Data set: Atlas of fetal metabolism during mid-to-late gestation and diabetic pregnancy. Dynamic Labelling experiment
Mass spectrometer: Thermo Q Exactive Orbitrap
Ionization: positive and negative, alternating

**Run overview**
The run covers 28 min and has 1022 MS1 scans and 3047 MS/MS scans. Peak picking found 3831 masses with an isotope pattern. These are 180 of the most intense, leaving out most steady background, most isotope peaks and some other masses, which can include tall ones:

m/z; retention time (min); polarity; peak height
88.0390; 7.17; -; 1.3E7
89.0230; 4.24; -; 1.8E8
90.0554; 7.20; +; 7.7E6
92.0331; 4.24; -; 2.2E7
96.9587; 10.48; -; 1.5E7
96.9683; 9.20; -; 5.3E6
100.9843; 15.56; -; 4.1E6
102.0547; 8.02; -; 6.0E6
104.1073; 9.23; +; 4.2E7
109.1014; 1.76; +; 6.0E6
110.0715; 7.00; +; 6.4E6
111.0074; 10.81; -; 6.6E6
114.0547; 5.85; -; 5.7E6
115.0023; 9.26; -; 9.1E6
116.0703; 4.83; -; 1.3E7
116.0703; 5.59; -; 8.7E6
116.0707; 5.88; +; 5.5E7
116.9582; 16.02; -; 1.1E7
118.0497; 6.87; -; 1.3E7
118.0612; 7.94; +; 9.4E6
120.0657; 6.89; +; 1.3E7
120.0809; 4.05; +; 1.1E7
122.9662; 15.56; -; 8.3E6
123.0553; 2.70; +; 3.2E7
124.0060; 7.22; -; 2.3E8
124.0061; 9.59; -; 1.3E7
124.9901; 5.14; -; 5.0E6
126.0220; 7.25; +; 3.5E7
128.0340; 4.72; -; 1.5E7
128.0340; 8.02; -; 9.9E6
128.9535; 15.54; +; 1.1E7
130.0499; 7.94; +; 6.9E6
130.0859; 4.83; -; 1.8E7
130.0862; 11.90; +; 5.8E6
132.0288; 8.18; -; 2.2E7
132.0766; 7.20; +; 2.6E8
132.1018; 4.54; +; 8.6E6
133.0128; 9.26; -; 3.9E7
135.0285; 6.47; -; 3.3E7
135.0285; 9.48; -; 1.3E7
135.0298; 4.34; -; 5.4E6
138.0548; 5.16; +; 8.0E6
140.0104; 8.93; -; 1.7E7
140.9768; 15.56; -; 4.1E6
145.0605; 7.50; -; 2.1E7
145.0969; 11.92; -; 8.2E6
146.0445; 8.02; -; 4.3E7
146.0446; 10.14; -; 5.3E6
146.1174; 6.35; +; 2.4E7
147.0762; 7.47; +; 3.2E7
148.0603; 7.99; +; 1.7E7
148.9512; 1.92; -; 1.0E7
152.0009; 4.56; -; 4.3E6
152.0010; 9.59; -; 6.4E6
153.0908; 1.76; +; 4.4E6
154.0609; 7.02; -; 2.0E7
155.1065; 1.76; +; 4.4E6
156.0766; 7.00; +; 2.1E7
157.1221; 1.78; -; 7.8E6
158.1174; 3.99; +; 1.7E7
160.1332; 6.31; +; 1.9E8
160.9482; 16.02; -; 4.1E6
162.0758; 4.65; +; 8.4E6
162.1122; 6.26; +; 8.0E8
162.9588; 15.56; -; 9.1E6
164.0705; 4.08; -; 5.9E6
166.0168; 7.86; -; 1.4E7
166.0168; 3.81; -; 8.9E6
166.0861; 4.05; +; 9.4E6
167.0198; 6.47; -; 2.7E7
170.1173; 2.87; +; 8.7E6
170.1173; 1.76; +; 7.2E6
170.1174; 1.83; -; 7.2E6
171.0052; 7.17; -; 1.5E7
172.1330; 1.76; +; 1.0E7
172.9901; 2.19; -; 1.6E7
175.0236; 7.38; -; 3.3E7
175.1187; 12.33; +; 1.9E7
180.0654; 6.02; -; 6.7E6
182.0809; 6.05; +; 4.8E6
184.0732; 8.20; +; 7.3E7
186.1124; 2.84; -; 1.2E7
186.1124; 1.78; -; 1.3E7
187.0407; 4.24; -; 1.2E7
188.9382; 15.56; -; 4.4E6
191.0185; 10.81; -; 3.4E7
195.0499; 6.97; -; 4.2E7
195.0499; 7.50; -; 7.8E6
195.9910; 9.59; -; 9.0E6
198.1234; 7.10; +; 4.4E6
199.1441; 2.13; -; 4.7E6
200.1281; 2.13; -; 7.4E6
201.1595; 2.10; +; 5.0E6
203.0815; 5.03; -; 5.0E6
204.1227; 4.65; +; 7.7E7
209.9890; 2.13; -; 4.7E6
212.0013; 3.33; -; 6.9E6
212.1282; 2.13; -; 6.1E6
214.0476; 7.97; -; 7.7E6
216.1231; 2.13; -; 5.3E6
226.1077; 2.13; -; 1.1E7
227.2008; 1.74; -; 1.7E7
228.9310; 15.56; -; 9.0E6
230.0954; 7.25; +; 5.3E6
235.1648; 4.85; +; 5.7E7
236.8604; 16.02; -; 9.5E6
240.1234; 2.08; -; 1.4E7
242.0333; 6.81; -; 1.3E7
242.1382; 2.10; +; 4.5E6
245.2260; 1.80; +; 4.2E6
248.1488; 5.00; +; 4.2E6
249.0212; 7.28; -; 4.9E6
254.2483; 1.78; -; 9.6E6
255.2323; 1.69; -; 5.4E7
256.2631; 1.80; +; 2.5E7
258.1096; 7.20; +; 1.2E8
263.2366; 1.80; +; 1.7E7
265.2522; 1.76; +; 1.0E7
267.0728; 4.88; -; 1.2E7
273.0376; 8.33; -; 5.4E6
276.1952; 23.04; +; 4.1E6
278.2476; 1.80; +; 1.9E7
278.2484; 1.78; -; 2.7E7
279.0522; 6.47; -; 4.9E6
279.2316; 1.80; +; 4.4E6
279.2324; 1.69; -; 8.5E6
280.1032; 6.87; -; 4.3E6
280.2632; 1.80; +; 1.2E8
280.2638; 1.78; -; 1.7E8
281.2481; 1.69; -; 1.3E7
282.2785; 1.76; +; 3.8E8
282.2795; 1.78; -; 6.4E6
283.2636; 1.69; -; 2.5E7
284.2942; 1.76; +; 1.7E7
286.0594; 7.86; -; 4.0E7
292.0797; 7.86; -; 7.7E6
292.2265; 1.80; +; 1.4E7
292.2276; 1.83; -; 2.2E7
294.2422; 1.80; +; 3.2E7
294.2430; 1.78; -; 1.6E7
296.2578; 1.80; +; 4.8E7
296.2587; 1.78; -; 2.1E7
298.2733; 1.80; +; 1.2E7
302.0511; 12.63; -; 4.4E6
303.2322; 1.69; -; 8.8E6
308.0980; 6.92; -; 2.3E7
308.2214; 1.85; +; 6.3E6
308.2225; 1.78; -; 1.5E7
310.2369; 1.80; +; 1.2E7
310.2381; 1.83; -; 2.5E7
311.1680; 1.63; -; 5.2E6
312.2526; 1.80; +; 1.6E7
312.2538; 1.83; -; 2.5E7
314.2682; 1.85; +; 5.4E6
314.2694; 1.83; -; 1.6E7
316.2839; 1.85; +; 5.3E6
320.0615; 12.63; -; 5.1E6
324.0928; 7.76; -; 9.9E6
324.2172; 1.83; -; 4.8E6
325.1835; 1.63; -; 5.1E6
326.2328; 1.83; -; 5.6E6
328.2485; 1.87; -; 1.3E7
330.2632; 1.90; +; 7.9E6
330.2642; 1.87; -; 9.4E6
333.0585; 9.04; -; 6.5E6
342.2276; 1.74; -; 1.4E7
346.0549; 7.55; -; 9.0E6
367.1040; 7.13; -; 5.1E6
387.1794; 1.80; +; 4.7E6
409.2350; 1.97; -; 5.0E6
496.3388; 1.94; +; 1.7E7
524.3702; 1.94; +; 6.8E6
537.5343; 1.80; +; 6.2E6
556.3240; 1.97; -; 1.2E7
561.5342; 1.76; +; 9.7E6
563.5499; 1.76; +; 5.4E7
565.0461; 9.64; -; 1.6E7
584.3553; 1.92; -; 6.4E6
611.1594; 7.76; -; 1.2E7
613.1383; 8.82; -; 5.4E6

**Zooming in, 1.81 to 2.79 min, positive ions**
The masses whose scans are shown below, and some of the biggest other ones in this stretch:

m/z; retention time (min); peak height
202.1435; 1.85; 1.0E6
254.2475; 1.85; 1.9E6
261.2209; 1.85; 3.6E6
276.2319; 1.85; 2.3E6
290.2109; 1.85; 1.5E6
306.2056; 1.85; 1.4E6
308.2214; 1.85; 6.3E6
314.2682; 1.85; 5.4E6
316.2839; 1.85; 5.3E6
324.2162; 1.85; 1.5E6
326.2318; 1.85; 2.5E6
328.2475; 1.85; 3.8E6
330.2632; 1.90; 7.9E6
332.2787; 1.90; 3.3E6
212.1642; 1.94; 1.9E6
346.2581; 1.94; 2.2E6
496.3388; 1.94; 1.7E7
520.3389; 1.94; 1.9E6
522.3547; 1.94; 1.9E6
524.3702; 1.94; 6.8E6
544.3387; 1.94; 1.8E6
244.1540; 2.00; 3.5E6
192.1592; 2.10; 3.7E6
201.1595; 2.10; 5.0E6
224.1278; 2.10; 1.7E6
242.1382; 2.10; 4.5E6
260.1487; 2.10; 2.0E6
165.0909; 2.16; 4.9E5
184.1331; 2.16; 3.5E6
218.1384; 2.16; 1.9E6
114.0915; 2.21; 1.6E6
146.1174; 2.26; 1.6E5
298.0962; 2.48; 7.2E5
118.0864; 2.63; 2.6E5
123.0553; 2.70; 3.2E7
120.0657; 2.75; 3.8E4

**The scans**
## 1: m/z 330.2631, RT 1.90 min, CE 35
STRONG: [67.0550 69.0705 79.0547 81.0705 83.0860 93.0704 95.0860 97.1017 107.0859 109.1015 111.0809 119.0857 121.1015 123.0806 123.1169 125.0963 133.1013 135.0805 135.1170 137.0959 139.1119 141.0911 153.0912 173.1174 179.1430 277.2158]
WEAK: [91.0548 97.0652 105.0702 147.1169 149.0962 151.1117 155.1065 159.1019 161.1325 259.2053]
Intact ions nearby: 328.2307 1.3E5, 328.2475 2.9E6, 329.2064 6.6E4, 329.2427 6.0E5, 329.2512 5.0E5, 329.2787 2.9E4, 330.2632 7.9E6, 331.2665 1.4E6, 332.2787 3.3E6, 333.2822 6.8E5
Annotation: Likely formula C18H32O4 ([M+NH4]+, ion C18H36NO4+).
Annotated peaks:
277.2158: C18H29O2+ loss of 2 H2O + NH3
259.2053: C18H27O+
179.1430: C12H19O+
173.1174: C9H17O3+ loss of C9H19NO
161.1325: C12H17+
159.1019: C8H15O3+ loss of C10H21NO
155.1065: C9H15O2+ loss of C9H21NO2
153.0912: C9H13O2+
151.1117: C10H15O+
149.0962: C10H13O+
147.1169: C11H15+
141.0911: C8H13O2+ loss of C10H23NO2
139.1119: C9H15O+ loss of C9H21NO3
137.0959: C9H13O+
135.1170: C10H15+
135.0805: C9H11O+
133.1013: C10H13+
125.0963: C8H13O+
123.1169: C9H15+
123.0806: C8H11O+
121.1015: C9H13+
119.0857: C9H11+
111.0809: C7H11O+
109.1015: C8H13+
107.0859: C8H11+
105.0702: C8H9+
97.1017: C7H13+
97.0652: C6H9O+
95.0860: C7H11+
93.0704: C7H9+
91.0548: C7H7+
83.0860: C6H11+
81.0705: C6H9+
79.0547: C6H7+
69.0705: C5H9+
67.0550: C5H7+

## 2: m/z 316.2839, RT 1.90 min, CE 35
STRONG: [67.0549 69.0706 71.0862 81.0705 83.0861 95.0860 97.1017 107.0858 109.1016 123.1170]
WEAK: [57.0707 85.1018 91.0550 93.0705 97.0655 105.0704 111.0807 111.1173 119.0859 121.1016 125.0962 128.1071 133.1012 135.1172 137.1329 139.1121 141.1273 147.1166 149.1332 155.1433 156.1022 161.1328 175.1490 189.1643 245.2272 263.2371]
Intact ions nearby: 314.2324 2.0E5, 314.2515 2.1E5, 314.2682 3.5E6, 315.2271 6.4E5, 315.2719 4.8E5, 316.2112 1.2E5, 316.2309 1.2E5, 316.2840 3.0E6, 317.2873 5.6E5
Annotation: Likely formula C18H34O3 ([M+NH4]+, ion C18H38NO3+).
Annotated peaks:
263.2371: C18H31O+ loss of 2 H2O + NH3
245.2272: C18H29+
161.1328: C12H17+
156.1022: C8H14NO2+
155.1433: C10H19O+ loss of C8H19NO2
149.1332: C11H17+
147.1166: C11H15+
141.1273: C9H17O+ loss of C9H21NO2
139.1121: C9H15O+
137.1329: C10H17+
135.1172: C10H15+
133.1012: C10H13+
125.0962: C8H13O+
123.1170: C9H15+
121.1016: C9H13+
119.0859: C9H11+
111.1173: C8H15+
111.0807: C7H11O+
109.1016: C8H13+
107.0858: C8H11+
105.0704: C8H9+
97.1017: C7H13+
97.0655: C6H9O+
95.0860: C7H11+
93.0705: C7H9+
91.0550: C7H7+
85.1018: C6H13+
83.0861: C6H11+
81.0705: C6H9+
71.0862: C5H11+
69.0706: C5H9+
67.0549: C5H7+
57.0707: C4H9+

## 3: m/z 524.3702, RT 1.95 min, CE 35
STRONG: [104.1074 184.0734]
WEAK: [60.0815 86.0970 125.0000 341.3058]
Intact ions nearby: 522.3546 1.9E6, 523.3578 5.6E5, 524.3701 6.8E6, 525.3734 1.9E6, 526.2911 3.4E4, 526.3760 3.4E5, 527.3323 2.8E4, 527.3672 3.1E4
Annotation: LPC 18:0, C26H54NO7P, [M+H]+; lysophosphatidylcholine by its class-specific fragments.
Annotated peaks:
184.0734: C5H15NO4P+
125.0000: C2H6O4P+
104.1074: C5H14NO+
86.0970: C5H12N+
60.0815: C3H10N+

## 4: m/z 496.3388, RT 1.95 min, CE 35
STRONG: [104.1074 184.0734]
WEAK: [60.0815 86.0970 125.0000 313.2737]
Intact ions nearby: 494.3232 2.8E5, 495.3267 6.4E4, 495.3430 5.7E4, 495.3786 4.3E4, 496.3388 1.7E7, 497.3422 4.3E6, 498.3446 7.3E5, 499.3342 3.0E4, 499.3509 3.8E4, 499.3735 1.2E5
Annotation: lysophosphatidylcholine; LPC 16:0; C24H50NO7P; [M+H]+.
Annotated peaks:
184.0734: C5H15NO4P+
125.0000: C2H6O4P+
104.1074: C5H14NO+
86.0970: C5H12N+
60.0815: C3H10N+

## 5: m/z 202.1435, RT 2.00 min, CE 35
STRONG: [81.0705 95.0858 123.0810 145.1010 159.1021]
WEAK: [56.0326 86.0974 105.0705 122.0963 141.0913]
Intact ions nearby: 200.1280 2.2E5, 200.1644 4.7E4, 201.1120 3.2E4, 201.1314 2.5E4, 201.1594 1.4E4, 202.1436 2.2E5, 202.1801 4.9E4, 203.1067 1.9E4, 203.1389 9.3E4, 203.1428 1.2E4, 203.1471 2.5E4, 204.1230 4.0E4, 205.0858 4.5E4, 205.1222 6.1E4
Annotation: Composition C10H20NO3+; not identified further.
Annotated peaks:
159.1021: C8H15O3+ loss of C2H5N
141.0913: C8H13O2+ loss of C2H7NO
123.0810: C8H11O+
122.0963: C8H12N+
105.0705: C8H9+
95.0858: C7H11+ loss of C3H9NO3
86.0974: C5H12N+ loss of C5H8O3
81.0705: C6H9+ loss of C4H11NO3

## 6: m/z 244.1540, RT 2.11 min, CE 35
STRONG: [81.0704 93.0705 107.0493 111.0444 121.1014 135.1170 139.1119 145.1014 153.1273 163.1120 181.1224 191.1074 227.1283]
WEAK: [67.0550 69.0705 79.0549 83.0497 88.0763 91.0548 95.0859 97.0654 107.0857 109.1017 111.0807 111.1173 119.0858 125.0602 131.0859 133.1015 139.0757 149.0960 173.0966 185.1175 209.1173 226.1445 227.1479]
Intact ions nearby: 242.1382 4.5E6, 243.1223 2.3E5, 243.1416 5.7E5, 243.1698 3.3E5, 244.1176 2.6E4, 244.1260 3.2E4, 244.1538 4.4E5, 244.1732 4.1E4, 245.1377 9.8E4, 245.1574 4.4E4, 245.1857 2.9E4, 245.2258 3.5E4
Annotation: Composition C12H22NO4+; not identified further.
Annotated peaks:
227.1283: C12H19O4+ loss of NH3
226.1445: C12H20NO3+ loss of H2O
209.1173: C12H17O3+ loss of H2O + NH3
191.1074: C12H15O2+ loss of 2 H2O + NH3
185.1175: C10H17O3+ loss of C2H5NO
181.1224: C11H17O2+ loss of CH5NO2
173.0966: C12H13O+
163.1120: C11H15O+
153.1273: C10H17O+ loss of C2H5NO3
149.0960: C10H13O+
145.1014: C11H13+
139.1119: C9H15O+ loss of C3H7NO3
139.0757: C8H11O2+ loss of C4H11NO2
135.1170: C10H15+ loss of C2H7NO4
133.1015: C10H13+
131.0859: C10H11+
125.0602: C7H9O2+ loss of C5H13NO2
121.1014: C9H13+ loss of C3H9NO4
119.0858: C9H11+
111.1173: C8H15+ loss of C4H7NO4
111.0807: C7H11O+ loss of C5H11NO3
111.0444: C6H7O2+ loss of C6H15NO2
109.1017: C8H13+ loss of C4H9NO4
107.0857: C8H11+ loss of C4H11NO4
107.0493: C7H7O+
97.0654: C6H9O+ loss of C6H13NO3
95.0859: C7H11+ loss of C5H11NO4
93.0705: C7H9+ loss of C5H13NO4
91.0548: C7H7+
88.0763: C4H10NO+ loss of C8H12O3
83.0497: C5H7O+ loss of C7H15NO3
81.0704: C6H9+ loss of C6H13NO4
79.0549: C6H7+ loss of C6H15NO4
69.0705: C5H9+ loss of C7H13NO4
67.0550: C5H7+ loss of C7H15NO4

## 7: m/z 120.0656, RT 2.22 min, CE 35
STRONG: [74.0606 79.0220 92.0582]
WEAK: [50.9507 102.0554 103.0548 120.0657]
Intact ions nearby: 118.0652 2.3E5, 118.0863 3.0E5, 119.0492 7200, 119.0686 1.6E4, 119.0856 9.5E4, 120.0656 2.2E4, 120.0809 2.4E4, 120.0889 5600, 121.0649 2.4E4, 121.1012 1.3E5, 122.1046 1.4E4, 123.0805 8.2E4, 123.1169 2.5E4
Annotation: Composition C4H10NO3+; not identified further. A better scan would help confirm this. The spectrum may be mixed.

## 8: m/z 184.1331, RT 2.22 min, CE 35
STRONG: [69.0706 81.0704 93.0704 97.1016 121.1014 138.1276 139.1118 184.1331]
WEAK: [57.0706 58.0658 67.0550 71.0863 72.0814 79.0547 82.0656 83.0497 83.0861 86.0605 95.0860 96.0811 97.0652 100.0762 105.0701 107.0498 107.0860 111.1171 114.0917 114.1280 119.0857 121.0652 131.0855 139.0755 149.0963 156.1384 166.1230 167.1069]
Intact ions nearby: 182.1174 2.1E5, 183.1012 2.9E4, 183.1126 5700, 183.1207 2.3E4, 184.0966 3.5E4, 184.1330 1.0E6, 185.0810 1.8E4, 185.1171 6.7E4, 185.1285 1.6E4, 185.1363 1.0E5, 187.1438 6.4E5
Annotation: Composition C10H18NO2+; not identified further.
Annotated peaks:
184.1331: precursor
166.1230: C10H16NO+ loss of H2O
156.1384: C9H18NO+ loss of CO
149.0963: C10H13O+ loss of H2O + NH3
139.1118: C9H15O+ loss of CH3NO
138.1276: C9H16N+ loss of CH2O2
131.0855: C10H11+ loss of 2 H2O + NH3
121.1014: C9H13+ loss of CH5NO2
121.0652: C8H9O+
114.1280: C7H16N+ loss of C3H2O2
114.0917: C6H12NO+ loss of C4H6O
111.1171: C8H15+ loss of C2H3NO2
107.0860: C8H11+ loss of C2H7NO2
100.0762: C5H10NO+ loss of C5H8O
97.1016: C7H13+ loss of C3H5NO2
97.0652: C6H9O+ loss of C4H9NO
95.0860: C7H11+ loss of C3H7NO2
93.0704: C7H9+ loss of C3H9NO2
86.0605: C4H8NO+ loss of C6H10O
83.0861: C6H11+ loss of C4H7NO2
83.0497: C5H7O+ loss of C5H11NO
81.0704: C6H9+ loss of C4H9NO2
79.0547: C6H7+ loss of C4H11NO2
71.0863: C5H11+ loss of C5H7NO2
69.0706: C5H9+ loss of C5H9NO2
67.0550: C5H7+ loss of C5H11NO2
57.0706: C4H9+ loss of C6H9NO2

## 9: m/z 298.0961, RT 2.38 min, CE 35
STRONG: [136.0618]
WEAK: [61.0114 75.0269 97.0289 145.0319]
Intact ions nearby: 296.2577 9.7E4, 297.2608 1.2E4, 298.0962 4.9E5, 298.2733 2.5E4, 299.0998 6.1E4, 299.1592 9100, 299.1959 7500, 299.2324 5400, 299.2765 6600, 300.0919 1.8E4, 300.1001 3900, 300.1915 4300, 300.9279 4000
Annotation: [M+H]+, C11H15N5O3S, CSCC1OC(n2cnc3c(N)ncnc32)C(O)C1O, 5'-methylthioadenosine [level 2].
Annotated peaks:
145.0319: C6H9O2S+ loss of C5H7N5O
136.0618: C5H6N5+ protonated adenine
97.0289: C5H5O2+
75.0269: C3H7S+
61.0114: C2H5S+

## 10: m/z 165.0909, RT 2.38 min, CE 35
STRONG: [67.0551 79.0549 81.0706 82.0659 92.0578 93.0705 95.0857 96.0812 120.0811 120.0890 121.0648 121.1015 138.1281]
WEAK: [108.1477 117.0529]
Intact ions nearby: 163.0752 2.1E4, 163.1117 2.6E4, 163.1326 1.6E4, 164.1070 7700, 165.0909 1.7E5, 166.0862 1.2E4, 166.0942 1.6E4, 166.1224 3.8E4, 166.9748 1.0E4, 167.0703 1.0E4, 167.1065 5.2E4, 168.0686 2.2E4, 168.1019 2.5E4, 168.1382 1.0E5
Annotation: Mass differences fit CO2 to 121.1015. Low-mass fragments fit 121.1015 C9H13+, 120.0811 C8H10N+, 96.0812 C6H10N+, 95.0857 C7H11+, 93.0705 C7H9+, 81.0706 C6H9+, 79.0549 C6H7+, 67.0551 C5H7+. Often a marker: 120.0811 (phenylalanine immonium); isomers are possible.

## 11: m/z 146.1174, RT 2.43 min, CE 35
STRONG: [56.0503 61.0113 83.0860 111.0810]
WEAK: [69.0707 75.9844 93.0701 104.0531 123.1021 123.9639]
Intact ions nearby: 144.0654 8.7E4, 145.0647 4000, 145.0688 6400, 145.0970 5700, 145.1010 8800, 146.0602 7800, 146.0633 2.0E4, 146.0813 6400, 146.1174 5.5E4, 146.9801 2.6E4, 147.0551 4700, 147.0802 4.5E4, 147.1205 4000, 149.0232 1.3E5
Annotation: Composition C7H16NO2+; not identified further.
Annotated peaks:
111.0810: C7H11O+ loss of H2O + NH3
93.0701: C7H9+ loss of 2 H2O + NH3
83.0860: C6H11+ loss of CH5NO2
69.0707: C5H9+ loss of C2H7NO2
56.0503: C3H6N+ loss of C4H10O2

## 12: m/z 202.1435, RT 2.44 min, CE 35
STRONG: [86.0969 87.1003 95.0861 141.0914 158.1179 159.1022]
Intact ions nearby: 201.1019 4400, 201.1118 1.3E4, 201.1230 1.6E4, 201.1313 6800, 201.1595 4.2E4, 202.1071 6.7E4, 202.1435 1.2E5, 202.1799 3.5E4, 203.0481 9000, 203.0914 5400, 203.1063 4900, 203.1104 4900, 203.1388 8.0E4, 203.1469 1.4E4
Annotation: Tentative composition C10H20NO3+.
Annotated peaks:
159.1022: C8H15O3+ loss of C2H5N
158.1179: C8H16NO2+ loss of C2H4O
141.0914: C8H13O2+ loss of C2H7NO
95.0861: C7H11+ loss of C3H9NO3
86.0969: C5H12N+ loss of C5H8O3

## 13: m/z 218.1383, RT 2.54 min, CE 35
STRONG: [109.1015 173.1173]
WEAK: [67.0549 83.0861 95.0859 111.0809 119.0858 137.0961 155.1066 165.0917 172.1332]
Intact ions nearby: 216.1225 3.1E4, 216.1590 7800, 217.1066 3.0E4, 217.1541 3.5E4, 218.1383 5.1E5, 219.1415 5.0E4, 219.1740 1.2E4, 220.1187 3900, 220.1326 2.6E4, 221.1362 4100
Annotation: Composition C10H20NO4+; not identified further.
Annotated peaks:
173.1173: C9H17O3+ loss of CH3NO
172.1332: C9H18NO2+ loss of CH2O2
155.1066: C9H15O2+ loss of CH5NO2
137.0961: C9H13O+
119.0858: C9H11+
109.1015: C8H13+ loss of C2H7NO4
95.0859: C7H11+ loss of C3H9NO4
67.0549: C5H7+ loss of C5H13NO4

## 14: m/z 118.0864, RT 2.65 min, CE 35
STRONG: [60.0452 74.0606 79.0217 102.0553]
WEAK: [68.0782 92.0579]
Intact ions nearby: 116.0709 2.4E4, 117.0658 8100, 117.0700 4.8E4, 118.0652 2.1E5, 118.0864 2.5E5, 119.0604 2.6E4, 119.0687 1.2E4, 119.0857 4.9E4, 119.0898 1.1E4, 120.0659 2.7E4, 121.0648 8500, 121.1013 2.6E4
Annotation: Composition C5H12NO2+; not identified further. A better scan would help confirm this.
Annotated peaks:
102.0553: C4H8NO2+ loss of CH4
74.0606: C3H8NO+ loss of C2H4O
60.0452: C2H6NO+ loss of C3H6O

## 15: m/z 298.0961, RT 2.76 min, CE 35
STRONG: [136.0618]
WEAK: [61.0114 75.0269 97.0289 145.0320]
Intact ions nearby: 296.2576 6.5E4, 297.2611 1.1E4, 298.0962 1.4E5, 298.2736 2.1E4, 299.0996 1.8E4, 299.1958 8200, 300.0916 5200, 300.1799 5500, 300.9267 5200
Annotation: [M+H]+, C11H15N5O3S, CSCC1OC(n2cnc3c(N)ncnc32)C(O)C1O, 5'-methylthioadenosine [level 2].
Annotated peaks:
145.0320: C6H9O2S+ loss of C5H7N5O
136.0618: C5H6N5+ protonated adenine
97.0289: C5H5O2+
75.0269: C3H7S+
61.0114: C2H5S+

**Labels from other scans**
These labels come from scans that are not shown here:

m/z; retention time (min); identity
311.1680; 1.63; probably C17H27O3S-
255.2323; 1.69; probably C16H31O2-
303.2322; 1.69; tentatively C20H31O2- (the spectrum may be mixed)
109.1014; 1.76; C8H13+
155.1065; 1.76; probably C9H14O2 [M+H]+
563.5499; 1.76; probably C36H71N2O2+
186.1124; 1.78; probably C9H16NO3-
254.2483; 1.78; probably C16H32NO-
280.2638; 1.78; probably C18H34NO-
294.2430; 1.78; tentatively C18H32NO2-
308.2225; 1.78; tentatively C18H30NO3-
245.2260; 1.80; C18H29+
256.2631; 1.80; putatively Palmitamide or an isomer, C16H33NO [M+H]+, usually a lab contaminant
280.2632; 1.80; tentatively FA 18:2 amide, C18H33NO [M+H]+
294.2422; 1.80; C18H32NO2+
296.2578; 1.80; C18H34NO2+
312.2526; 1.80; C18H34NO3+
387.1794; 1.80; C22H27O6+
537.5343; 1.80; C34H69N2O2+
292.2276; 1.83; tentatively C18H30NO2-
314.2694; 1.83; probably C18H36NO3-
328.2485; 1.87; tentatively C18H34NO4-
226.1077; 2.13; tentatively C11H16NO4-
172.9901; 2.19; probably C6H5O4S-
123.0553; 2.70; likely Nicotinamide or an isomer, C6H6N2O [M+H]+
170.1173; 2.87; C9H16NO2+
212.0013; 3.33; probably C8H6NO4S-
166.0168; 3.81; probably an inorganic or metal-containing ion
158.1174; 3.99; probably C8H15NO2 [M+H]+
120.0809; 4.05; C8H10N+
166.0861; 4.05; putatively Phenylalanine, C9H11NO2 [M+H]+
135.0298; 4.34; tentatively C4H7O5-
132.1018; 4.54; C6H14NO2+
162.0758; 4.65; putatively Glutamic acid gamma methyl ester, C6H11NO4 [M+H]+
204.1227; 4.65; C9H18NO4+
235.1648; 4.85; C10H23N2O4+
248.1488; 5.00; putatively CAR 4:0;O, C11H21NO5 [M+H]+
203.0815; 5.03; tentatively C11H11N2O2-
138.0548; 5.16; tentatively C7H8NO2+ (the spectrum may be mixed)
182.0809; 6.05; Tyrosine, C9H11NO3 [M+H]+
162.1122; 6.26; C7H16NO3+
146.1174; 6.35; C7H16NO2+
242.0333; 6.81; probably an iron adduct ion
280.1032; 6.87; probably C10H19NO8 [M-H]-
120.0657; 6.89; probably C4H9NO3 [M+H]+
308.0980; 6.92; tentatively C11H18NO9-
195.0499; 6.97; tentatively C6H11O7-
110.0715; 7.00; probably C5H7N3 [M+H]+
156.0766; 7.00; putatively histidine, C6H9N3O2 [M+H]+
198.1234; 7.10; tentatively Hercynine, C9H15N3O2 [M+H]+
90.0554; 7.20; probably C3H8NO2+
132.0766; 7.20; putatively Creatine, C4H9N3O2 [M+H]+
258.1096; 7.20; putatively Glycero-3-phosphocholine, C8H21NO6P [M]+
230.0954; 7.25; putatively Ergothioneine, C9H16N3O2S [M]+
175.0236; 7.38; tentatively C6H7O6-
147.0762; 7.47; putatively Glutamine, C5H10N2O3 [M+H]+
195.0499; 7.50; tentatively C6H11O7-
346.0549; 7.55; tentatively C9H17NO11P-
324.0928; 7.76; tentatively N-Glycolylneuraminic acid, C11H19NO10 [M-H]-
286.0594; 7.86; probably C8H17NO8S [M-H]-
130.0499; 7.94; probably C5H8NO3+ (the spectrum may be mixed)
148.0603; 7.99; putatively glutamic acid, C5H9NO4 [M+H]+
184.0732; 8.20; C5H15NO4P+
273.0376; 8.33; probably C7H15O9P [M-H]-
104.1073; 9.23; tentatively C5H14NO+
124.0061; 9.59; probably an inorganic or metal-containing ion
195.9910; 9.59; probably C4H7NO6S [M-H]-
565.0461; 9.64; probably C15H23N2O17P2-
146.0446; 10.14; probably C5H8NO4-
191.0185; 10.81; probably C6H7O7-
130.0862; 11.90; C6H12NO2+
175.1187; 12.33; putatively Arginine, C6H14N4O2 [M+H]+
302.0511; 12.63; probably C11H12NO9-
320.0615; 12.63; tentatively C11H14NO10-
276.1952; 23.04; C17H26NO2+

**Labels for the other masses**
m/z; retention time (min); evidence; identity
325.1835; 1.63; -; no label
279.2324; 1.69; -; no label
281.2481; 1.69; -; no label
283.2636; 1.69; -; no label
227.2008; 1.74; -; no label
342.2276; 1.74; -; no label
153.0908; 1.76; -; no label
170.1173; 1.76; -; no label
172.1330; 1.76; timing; probably [M+NH4]+ of the molecule that gives 155.1065 (C9H14O2)
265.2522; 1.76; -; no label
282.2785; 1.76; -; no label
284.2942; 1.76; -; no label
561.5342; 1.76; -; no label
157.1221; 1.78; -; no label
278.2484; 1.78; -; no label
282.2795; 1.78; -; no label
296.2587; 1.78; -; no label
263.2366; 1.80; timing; probably [M+H-NH3]+ of the molecule that gives 280.2632 (tentatively FA 18:2 amide)
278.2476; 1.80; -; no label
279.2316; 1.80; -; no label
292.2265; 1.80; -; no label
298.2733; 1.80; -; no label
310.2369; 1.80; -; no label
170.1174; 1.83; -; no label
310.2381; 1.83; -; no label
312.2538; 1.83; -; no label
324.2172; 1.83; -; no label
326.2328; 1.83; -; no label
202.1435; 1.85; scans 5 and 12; C10H20NO3+
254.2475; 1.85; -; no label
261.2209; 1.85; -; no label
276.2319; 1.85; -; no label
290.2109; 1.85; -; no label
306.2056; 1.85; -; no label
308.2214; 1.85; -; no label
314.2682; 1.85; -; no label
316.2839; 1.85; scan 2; probably C18H34O3 [M+NH4]+
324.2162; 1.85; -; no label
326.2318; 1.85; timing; probably [2M+NH4]+ of the molecule that gives 155.1065 (C9H14O2)
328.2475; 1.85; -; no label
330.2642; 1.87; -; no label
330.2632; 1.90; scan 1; probably C18H32O4 [M+NH4]+
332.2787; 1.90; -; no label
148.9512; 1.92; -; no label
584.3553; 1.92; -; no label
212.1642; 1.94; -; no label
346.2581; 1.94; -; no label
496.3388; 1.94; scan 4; LPC 16:0, C24H50NO7P [M+H]+
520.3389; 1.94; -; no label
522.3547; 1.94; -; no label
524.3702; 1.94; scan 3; LPC 18:0, C26H54NO7P [M+H]+
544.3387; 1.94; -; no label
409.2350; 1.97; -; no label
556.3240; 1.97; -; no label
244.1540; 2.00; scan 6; C12H22NO4+
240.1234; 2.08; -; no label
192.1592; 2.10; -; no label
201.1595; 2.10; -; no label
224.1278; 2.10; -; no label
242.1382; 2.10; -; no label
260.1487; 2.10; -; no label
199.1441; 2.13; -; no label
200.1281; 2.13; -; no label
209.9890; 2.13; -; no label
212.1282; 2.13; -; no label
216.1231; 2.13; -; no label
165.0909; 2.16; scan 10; no label
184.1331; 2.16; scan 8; C10H18NO2+
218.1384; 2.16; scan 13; C10H20NO4+
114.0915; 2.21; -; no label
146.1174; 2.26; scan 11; C7H16NO2+
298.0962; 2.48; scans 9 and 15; putatively 5'-methylthioadenosine, C11H15N5O3S [M+H]+
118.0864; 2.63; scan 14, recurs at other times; probably C5H12NO2+ (perhaps background, or a peak's tail)
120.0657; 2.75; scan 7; probably C4H10NO3+ (the spectrum may be mixed)
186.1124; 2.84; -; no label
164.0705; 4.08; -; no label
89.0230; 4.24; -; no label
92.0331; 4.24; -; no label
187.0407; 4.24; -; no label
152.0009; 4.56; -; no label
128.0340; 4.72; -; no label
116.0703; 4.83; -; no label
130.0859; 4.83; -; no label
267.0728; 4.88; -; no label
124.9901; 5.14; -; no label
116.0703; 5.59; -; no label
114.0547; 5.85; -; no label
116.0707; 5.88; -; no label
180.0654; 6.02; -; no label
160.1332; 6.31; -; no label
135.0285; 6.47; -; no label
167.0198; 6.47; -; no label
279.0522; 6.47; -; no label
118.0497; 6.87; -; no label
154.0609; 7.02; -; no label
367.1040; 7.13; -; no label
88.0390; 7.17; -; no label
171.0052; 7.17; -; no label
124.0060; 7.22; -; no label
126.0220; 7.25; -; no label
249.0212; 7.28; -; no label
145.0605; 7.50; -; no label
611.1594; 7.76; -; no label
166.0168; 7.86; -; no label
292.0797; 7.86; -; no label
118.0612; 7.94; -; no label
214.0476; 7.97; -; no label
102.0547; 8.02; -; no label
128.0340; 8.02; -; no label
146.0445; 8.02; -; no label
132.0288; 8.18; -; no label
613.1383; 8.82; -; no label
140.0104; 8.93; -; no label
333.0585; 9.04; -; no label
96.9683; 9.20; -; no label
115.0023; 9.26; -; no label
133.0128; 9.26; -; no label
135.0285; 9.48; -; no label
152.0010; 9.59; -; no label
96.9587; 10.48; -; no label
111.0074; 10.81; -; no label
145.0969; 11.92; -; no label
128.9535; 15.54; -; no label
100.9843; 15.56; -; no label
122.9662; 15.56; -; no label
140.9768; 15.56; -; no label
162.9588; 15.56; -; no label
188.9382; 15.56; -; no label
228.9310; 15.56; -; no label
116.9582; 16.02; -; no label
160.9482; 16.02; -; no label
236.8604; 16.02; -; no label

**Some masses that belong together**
- At 1.76 min, 3 masses probably come from one molecule, C9H14O2: 155.1065 [M+H]+, 172.1330 [M+NH4]+ and 326.2318 [2M+NH4]+.
- At 1.80 min, 2 masses probably come from one molecule, tentatively FA 18:2 amide (C18H33NO): 280.2632 [M+H]+ and 263.2366 [M+H-NH3]+.